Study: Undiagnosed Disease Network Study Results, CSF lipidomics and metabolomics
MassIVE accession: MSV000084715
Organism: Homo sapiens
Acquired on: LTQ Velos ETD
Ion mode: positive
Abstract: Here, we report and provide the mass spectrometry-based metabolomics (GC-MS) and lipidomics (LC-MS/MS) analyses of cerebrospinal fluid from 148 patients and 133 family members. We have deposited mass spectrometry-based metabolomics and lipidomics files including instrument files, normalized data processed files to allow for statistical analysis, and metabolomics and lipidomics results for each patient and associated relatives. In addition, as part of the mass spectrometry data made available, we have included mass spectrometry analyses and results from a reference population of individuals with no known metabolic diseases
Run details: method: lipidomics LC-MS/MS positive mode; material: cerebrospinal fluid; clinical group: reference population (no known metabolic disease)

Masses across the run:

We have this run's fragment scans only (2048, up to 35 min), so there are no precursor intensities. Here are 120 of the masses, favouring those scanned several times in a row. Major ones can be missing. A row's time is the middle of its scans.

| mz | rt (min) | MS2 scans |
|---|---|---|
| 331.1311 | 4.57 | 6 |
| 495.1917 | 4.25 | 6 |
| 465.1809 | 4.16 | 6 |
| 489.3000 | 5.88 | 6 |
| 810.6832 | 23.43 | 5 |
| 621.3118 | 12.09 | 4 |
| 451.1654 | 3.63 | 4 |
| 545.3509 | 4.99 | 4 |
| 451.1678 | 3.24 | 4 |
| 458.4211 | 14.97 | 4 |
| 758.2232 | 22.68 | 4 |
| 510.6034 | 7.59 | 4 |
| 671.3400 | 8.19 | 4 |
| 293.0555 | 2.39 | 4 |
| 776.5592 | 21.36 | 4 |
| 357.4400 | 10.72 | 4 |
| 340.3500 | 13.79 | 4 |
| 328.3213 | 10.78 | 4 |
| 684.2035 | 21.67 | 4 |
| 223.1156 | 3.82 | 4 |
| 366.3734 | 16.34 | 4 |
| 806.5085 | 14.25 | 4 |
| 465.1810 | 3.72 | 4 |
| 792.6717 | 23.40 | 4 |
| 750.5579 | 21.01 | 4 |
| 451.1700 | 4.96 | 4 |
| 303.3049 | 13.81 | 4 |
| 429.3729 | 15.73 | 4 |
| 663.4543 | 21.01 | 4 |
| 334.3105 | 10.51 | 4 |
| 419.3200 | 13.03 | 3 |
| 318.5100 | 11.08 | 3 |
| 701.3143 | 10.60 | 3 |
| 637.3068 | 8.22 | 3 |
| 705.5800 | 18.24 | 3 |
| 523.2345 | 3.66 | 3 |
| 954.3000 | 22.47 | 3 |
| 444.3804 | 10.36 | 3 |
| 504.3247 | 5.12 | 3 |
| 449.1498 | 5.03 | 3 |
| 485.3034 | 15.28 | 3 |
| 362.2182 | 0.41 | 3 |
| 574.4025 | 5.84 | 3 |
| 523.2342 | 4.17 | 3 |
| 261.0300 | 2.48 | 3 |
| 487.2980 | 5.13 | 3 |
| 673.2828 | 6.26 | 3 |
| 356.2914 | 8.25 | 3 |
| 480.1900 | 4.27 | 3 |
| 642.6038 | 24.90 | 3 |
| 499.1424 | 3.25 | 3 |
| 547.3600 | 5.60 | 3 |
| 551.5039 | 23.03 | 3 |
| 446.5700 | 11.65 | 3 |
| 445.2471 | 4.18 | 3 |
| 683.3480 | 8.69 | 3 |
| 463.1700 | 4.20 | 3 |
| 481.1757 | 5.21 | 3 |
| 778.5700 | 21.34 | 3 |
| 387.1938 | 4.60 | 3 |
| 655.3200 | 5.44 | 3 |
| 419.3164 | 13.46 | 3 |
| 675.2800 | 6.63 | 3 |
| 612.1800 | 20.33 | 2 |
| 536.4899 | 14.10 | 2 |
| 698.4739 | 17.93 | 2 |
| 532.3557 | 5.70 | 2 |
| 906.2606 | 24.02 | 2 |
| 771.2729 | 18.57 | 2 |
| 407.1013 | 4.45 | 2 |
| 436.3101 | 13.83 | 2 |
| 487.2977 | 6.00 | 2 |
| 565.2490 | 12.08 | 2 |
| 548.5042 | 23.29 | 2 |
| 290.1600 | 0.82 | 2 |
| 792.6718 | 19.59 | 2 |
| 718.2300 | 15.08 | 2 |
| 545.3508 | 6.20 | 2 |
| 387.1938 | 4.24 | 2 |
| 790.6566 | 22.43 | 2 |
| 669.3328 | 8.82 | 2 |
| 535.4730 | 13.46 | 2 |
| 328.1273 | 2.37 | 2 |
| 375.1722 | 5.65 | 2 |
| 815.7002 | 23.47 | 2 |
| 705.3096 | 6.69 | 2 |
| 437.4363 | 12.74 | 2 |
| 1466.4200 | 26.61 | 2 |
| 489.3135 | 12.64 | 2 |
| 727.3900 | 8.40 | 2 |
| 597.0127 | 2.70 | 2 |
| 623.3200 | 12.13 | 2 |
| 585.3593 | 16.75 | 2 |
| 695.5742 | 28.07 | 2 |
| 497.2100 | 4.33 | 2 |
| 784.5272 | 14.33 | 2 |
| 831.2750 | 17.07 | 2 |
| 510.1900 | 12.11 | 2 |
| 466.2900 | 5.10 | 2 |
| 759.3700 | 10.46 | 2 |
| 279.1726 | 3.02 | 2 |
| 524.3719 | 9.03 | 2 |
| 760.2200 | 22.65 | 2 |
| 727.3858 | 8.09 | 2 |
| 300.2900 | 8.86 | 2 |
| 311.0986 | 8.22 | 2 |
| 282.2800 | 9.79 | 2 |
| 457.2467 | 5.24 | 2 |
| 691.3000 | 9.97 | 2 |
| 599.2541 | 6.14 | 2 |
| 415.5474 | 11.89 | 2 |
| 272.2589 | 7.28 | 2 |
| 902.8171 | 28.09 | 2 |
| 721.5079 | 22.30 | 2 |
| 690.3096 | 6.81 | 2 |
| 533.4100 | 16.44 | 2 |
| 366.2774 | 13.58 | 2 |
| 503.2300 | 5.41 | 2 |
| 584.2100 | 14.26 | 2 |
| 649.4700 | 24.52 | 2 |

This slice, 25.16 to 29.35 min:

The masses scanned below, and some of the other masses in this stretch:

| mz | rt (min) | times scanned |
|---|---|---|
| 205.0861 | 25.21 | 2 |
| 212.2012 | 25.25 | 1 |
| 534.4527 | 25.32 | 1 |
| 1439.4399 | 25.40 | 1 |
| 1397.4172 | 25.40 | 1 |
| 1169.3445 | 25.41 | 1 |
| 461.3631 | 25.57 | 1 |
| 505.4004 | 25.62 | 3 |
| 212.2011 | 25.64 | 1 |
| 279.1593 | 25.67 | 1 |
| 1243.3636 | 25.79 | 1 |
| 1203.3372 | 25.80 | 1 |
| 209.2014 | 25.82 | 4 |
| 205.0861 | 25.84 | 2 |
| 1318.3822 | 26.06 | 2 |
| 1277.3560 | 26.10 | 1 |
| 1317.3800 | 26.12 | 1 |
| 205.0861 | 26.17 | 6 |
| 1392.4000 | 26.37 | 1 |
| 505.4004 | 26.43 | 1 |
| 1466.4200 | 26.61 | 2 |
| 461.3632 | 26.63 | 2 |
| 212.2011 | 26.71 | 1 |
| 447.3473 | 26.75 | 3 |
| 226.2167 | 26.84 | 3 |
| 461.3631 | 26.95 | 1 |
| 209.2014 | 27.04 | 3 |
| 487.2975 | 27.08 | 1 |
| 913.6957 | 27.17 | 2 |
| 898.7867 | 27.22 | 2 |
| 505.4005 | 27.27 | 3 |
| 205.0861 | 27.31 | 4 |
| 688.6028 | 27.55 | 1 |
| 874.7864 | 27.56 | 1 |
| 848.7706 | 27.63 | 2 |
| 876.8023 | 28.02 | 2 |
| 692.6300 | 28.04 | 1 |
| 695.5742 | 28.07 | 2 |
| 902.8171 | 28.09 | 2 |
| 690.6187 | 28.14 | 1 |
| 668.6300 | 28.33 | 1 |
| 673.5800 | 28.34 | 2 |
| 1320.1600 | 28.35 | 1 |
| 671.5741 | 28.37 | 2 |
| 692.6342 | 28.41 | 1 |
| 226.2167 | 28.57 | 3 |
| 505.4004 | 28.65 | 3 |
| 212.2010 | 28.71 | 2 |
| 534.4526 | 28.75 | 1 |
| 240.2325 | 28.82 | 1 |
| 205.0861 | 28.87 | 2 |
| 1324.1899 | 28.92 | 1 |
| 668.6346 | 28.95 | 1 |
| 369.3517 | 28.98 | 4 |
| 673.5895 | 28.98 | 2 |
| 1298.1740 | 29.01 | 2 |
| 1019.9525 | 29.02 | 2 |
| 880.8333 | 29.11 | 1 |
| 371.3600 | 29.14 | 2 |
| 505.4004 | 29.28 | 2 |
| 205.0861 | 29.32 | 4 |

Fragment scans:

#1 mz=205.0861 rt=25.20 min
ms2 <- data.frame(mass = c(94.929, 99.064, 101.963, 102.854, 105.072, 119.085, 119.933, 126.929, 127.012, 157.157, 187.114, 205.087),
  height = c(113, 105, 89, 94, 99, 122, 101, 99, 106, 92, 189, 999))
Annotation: Tentative composition C12H13O3+. This scan alone may not settle the call.

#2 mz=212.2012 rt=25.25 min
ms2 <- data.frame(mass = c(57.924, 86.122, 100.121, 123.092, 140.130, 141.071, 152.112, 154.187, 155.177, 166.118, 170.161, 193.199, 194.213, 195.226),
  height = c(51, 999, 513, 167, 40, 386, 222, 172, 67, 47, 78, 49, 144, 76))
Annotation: Tentative composition C13H26NO+. Much of the strong signal is not assigned to this ion.

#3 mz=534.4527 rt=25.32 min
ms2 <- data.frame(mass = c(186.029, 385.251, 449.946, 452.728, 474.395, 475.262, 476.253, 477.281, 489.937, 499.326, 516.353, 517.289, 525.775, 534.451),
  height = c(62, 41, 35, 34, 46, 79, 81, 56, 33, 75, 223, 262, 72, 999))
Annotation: Tentative composition C33H60NO4+. This scan alone may not settle the call.

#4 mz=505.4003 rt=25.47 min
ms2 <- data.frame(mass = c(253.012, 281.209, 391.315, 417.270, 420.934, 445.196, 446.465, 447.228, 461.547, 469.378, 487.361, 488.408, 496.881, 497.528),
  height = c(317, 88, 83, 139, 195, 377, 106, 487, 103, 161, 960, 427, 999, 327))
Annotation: Tentative composition C30H53N2O4+. This scan alone may not settle the call.

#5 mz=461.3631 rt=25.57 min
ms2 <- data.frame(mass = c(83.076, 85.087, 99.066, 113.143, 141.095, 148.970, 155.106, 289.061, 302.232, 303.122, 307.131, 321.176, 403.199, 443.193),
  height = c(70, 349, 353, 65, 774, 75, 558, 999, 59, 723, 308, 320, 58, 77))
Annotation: Composition C29H49O4+; not identified further. This scan alone may not settle the call. Much of the strong signal is not assigned to this ion.

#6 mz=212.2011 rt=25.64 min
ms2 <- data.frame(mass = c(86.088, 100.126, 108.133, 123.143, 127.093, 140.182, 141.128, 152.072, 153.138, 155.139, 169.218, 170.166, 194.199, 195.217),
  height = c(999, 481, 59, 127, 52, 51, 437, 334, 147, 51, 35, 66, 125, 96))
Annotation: Tentative composition C13H26NO+.

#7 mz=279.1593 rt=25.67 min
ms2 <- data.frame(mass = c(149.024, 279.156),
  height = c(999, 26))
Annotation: C16H23O4+; most likely C16H22O4 as [M+H]+. No structure assigned. Confidence 0.78.
Structure candidates for C16H22O4 [M+H]+, most likely first: Dibutyl phthalate, CCCCOC(=O)c1ccccc1C(=O)OCCCC: 0.30; Octyl hydrogen phthalate, CCCCCCCCOC(=O)c1ccccc1C(=O)O: 0.07; Diisobutyl phthalate, CC(C)COC(=O)c1ccccc1C(=O)OCC(C)C: 0.06; something else: 0.57
Peaks: 279.156 C16H23O4+ (precursor); 149.024 C8H5O3+ loss of C8H18O

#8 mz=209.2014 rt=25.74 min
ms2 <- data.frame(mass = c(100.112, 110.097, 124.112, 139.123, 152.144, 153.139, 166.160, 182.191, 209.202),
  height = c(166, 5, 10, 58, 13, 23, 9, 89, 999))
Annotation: C13H25N2+; most likely C13H24N2 as [M+H]+. No structure assigned. Confidence 0.82.
Peaks: 209.202 C13H25N2+ (precursor); 182.191 C12H24N+ loss of HCN; 166.160 C11H20N+ loss of C2H5N; 153.139 C9H17N2+ loss of C4H8; 152.144 C10H18N+ loss of C3H7N; 139.123 C8H15N2+ loss of C5H10; 124.112 C8H14N+ loss of C5H11N; 100.112 C6H14N+ loss of C7H11N

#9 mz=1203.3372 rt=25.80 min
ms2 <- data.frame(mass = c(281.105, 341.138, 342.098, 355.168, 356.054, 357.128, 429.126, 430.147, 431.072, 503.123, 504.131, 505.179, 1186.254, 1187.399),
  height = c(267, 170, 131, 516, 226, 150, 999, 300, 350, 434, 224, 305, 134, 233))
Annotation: Likely siloxane background ion. This scan alone may not settle the call. Confidence 0.93.

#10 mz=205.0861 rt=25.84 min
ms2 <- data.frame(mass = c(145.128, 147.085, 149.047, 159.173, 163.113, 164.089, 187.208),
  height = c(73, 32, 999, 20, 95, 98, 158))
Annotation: Tentative composition C12H13O3+. This scan alone may not settle the call. Much of the strong signal is not assigned to this ion.

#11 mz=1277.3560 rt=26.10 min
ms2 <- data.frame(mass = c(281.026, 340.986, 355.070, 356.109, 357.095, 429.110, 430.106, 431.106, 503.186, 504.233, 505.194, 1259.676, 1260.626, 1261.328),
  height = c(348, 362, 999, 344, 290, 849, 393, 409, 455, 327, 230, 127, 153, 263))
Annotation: Likely siloxane background ion. This scan alone may not settle the call. Confidence 0.93.

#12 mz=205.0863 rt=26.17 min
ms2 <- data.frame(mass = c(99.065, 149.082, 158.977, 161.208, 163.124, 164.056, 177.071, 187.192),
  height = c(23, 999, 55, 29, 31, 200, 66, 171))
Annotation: Tentative composition C12H13O3+. This scan alone may not settle the call. Much of the strong signal is not assigned to this ion.

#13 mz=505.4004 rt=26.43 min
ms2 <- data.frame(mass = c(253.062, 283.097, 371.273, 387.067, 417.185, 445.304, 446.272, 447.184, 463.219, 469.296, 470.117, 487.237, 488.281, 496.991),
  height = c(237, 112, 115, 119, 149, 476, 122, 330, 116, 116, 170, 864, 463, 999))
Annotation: Tentative composition C30H53N2O4+. This scan alone may not settle the call.

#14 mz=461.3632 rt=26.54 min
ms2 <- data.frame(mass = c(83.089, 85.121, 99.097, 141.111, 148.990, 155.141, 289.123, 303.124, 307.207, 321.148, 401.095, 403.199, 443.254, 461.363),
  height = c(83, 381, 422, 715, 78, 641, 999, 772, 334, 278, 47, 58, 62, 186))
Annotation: Tentative composition C29H49O4+. This ion alone may not settle the call. Much of the strong signal is not assigned to this ion.

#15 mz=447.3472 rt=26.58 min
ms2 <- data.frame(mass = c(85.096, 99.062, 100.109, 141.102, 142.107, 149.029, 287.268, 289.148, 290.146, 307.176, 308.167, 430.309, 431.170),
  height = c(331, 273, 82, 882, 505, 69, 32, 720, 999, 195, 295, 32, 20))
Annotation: Tentative composition C28H47O4+. This scan alone may not settle the call. Much of the strong signal is not assigned to this ion.

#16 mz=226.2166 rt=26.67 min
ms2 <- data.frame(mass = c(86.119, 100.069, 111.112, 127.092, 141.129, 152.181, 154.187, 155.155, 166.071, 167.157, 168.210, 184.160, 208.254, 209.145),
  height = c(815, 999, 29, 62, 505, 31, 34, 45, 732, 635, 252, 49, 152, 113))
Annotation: Tentative composition C14H28NO+. This scan alone may not settle the call. Much of the strong signal is not assigned to this ion.

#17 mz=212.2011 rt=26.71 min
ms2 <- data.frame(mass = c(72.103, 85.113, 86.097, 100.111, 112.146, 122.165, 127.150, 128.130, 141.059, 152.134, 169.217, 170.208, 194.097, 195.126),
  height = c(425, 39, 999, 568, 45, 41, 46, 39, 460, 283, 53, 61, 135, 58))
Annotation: C13H26NO+; most likely C13H25NO as [M+H]+. No structure assigned. Confidence 0.73.
Peaks: 100.111 C6H14N+ loss of C7H12O; 86.097 C5H12N+ loss of C8H14O

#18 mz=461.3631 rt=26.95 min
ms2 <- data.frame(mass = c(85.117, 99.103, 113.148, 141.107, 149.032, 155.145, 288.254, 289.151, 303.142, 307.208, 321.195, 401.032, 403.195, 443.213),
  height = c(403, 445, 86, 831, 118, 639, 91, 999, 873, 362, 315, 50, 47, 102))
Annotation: Tentative composition C29H49O4+. This scan alone may not settle the call. Much of the strong signal is not assigned to this ion.

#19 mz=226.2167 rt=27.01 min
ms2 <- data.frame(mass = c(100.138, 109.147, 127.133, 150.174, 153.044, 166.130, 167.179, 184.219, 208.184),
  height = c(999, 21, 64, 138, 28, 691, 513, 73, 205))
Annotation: Tentative composition C14H28NO+. This scan alone may not settle the call.

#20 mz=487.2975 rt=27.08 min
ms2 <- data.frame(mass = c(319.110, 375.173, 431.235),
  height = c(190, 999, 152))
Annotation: [M+H]+ of C29H43O4P; best candidate, uncertain: CC(C)(C)c1cc2c(c(C(C)(C)C)c1)OP(=O)(O)Oc1c(cc(C(C)(C)C)cc1C(C)(C)C)C2. Confidence 0.54. Class: Organic phosphoric acids and derivatives.
Structure candidates for C29H43O4P [M+H]+, most likely first: CC(C)(C)c1cc2c(c(C(C)(C)C)c1)OP(=O)(O)Oc1c(cc(C(C)(C)C)cc1C(C)(C)C)C2: 0.54; CC(C)(C)c1ccc2c(C(C)(C)C)c1Cc1c(C(C)(C)C)ccc(c1C(C)(C)C)OP(=O)(O)O2: 0.04; COP1(=O)Oc2c(cc(C(C)(C)C)cc2C(C)(C)C)-c2cc(C(C)(C)C)cc(C(C)(C)C)c2O1: 0.04; CC(C)(C)c1cc2c(c(C(C)(C)C)c1)Cc1c(cc(C(C)(C)C)cc1C(C)(C)C)OP(=O)(O)O2: 0.04; something else: 0.34
Peaks: 431.235 C25H36O4P+ loss of C4H8; 375.173 C21H28O4P+ loss of C8H16; 319.110 C17H20O4P+ loss of C12H24

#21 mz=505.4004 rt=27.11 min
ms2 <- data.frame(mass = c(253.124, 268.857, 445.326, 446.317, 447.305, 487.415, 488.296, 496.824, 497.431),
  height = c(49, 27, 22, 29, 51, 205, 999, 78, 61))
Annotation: Tentative composition C30H53N2O4+. This scan alone may not settle the call. Much of the strong signal is not assigned to this ion.

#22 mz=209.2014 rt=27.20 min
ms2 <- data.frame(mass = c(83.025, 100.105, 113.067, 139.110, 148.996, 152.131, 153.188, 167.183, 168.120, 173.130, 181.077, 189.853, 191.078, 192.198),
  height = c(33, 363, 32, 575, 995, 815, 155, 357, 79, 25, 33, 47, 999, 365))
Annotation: Composition C13H25N2+; not identified further. This scan alone may not settle the call.

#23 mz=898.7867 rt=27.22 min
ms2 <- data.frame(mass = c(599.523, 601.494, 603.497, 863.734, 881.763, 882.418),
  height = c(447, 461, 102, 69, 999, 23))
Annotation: Composition C57H104NO6+; not identified further. This scan alone may not settle the call.

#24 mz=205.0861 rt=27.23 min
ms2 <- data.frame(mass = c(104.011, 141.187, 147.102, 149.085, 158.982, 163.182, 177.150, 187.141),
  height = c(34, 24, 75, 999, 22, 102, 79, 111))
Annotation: Tentative composition C12H13O3+. This scan alone may not settle the call. Much of the strong signal is not assigned to this ion.

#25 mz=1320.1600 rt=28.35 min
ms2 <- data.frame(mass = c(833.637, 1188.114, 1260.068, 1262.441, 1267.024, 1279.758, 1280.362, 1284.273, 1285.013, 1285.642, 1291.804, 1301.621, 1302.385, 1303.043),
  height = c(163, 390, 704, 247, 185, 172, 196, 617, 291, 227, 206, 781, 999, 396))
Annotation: Composition C90H152NaO4+; not identified further. This ion alone may not settle the call.

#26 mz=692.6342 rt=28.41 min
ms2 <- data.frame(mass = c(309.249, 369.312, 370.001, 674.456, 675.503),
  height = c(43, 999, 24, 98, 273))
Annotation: Tentative composition C47H82NO2+. This scan alone may not settle the call.

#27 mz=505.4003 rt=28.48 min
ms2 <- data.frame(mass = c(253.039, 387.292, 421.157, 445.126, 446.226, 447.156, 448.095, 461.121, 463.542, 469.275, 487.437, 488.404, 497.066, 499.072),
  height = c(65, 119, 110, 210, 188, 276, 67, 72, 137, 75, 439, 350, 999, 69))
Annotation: Tentative composition C30H53N2O4+. This scan alone may not settle the call.

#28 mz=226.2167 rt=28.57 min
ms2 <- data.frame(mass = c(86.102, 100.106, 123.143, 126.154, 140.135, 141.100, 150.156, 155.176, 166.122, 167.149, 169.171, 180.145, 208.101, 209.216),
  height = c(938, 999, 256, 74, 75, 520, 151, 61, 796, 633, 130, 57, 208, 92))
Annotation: Tentative composition C14H28NO+. This scan alone may not settle the call. Much of the strong signal is not assigned to this ion.

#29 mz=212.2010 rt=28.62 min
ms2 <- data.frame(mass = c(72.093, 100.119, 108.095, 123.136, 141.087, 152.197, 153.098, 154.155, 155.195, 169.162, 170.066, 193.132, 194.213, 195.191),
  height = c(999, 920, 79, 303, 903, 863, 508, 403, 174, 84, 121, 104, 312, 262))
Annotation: Tentative composition C13H26NO+. Much of the strong signal is not assigned to this ion.

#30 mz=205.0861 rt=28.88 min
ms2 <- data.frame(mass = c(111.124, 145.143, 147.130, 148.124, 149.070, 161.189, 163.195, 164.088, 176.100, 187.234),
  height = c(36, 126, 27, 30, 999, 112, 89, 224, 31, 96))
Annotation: Tentative composition C12H13O3+. This scan alone may not settle the call. Much of the strong signal is not assigned to this ion.

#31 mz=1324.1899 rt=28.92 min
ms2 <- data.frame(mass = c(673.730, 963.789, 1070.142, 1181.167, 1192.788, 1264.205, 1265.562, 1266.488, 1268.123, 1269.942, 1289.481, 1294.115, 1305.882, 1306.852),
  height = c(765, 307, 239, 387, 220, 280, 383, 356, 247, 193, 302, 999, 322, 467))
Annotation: Composition C90H156NaO4+; not identified further. This ion alone may not settle the call.

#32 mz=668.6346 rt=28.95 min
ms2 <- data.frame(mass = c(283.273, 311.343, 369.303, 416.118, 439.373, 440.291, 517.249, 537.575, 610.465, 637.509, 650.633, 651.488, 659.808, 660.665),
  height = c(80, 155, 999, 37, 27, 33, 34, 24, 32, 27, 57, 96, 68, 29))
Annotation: Tentative composition C45H82NO2+. Confidence 0.68.
Peaks: 369.303 C25H39NO+•

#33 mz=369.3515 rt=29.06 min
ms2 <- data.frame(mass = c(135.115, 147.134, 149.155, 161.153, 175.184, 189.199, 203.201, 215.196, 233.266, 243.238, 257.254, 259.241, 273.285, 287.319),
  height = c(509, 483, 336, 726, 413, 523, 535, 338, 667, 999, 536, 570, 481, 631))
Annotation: Tentative composition C27H45+. This scan alone may not settle the call. Much of the strong signal is not assigned to this ion.

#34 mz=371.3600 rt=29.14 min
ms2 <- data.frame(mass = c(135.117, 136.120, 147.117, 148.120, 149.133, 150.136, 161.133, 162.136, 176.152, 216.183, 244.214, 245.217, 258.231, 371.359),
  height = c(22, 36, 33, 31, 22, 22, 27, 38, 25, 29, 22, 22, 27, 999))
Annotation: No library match. No confident formula. Small ions: 161.133 C12H17+, 149.133 C11H17+, 147.117 C11H15+, 135.117 C10H15+.

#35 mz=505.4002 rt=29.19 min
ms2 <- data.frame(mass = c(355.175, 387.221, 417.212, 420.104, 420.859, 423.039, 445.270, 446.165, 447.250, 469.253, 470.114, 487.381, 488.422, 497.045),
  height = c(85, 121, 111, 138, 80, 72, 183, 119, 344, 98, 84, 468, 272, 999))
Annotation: Tentative composition C30H53N2O4+. This scan alone may not settle the call. Much of the strong signal is not assigned to this ion.

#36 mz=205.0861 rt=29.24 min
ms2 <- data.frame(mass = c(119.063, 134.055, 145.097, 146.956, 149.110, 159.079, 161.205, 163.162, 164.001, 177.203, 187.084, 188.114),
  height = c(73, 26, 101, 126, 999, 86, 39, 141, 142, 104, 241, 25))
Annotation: Tentative composition C12H13O3+. This scan alone may not settle the call. Much of the strong signal is not assigned to this ion.

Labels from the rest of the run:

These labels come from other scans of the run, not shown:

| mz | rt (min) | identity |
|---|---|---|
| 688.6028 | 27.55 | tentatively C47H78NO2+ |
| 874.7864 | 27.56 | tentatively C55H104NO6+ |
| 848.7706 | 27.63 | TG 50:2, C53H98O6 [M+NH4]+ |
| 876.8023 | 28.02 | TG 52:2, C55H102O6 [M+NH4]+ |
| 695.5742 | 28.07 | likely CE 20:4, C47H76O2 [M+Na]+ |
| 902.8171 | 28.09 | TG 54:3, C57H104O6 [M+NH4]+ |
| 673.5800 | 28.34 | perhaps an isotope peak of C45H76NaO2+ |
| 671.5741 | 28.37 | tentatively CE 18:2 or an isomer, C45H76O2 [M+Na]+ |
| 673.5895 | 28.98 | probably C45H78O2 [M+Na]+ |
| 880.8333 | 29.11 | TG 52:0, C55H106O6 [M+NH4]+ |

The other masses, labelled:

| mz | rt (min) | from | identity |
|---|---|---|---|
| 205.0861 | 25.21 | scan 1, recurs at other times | tentatively C12H13O3+ (perhaps background, or a peak's tail) |
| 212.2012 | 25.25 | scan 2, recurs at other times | tentatively C13H26NO+ (the spectrum may be mixed) (perhaps background, or a peak's tail) |
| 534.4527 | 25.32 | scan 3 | tentatively C33H60NO4+ |
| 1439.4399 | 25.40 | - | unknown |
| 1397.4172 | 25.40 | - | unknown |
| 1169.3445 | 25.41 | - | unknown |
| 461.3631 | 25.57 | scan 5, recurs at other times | probably C29H49O4+ (the spectrum may be mixed) (perhaps background, or a peak's tail) |
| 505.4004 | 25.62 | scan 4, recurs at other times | tentatively C30H53N2O4+ (perhaps background, or a peak's tail) |
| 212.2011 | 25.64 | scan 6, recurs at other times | tentatively C13H26NO+ (perhaps background, or a peak's tail) |
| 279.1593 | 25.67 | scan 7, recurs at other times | probably C16H22O4 [M+H]+ (perhaps background, or a peak's tail) |
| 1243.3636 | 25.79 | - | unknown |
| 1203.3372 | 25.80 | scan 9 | probably a siloxane background ion |
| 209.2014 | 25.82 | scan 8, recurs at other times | probably C13H24N2 [M+H]+ (perhaps background, or a peak's tail) |
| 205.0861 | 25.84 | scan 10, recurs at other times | tentatively C12H13O3+ (the spectrum may be mixed) (perhaps background, or a peak's tail) |
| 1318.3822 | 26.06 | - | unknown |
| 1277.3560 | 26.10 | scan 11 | probably a siloxane background ion |
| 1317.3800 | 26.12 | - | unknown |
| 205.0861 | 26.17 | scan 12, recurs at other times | tentatively C12H13O3+ (the spectrum may be mixed) (perhaps background, or a peak's tail) |
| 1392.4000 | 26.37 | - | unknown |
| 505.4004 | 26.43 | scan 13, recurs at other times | tentatively C30H53N2O4+ (perhaps background, or a peak's tail) |
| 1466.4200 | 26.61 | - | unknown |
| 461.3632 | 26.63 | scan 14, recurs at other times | tentatively C29H49O4+ (the spectrum may be mixed) (perhaps background, or a peak's tail) |
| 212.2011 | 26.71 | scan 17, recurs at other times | probably C13H25NO [M+H]+ (perhaps background, or a peak's tail) |
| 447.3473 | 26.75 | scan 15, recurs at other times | tentatively C28H47O4+ (the spectrum may be mixed) (perhaps background, or a peak's tail) |
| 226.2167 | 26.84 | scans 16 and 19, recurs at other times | tentatively C14H28NO+ (the spectrum may be mixed) (perhaps background, or a peak's tail) |
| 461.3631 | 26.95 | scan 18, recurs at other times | tentatively C29H49O4+ (the spectrum may be mixed) (perhaps background, or a peak's tail) |
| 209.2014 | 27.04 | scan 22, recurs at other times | probably C13H25N2+ (perhaps background, or a peak's tail) |
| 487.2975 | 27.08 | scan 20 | tentatively CC(C)(C)c1cc2c(c(C(C)(C)C)c1)OP(=O)(O)Oc1c(cc(C(C)(C)C)cc1C(C)(C)C)C2, C29H43O4P [M+H]+, usually a lab contaminant |
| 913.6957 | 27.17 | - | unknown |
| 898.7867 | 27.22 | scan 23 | probably C57H104NO6+ |
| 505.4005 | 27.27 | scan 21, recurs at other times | tentatively C30H53N2O4+ (the spectrum may be mixed) (perhaps background, or a peak's tail) |
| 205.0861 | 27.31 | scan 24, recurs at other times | tentatively C12H13O3+ (the spectrum may be mixed) (perhaps background, or a peak's tail) |
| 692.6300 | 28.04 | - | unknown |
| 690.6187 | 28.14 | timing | probably [M+NH4]+ of the molecule that gives 695.5742 (likely CE 20:4) |
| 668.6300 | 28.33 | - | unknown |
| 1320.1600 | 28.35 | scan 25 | probably C90H152NaO4+ |
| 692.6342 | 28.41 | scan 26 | tentatively C47H82NO2+ |
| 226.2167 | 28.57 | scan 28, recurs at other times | tentatively C14H28NO+ (the spectrum may be mixed) (perhaps background, or a peak's tail) |
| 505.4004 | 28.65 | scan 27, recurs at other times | tentatively C30H53N2O4+ (perhaps background, or a peak's tail) |
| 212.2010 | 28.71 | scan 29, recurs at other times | tentatively C13H26NO+ (the spectrum may be mixed) (perhaps background, or a peak's tail) |
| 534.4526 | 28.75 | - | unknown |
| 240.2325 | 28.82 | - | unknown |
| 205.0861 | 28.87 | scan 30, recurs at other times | tentatively C12H13O3+ (the spectrum may be mixed) (perhaps background, or a peak's tail) |
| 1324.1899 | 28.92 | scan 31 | probably C90H156NaO4+ |
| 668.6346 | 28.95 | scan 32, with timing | probably [M+NH4]+ of the molecule that gives 673.5895 (C45H78O2) |
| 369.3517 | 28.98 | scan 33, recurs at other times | tentatively C27H45+ (the spectrum may be mixed) (perhaps background, or a peak's tail) |
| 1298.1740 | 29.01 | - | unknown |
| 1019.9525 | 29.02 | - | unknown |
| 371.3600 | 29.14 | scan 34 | unknown |
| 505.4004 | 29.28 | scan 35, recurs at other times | tentatively C30H53N2O4+ (the spectrum may be mixed) (perhaps background, or a peak's tail) |
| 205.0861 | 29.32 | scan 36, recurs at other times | tentatively C12H13O3+ (the spectrum may be mixed) (perhaps background, or a peak's tail) |

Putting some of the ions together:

- At 28.07 min, 2 masses probably come from one molecule, likely CE 20:4 (C47H76O2): 695.5742 [M+Na]+ and 690.6187 [M+NH4]+.
- At 28.98 min, 2 masses probably come from one molecule, C45H78O2: 673.5895 [M+Na]+ and 668.6346 [M+NH4]+.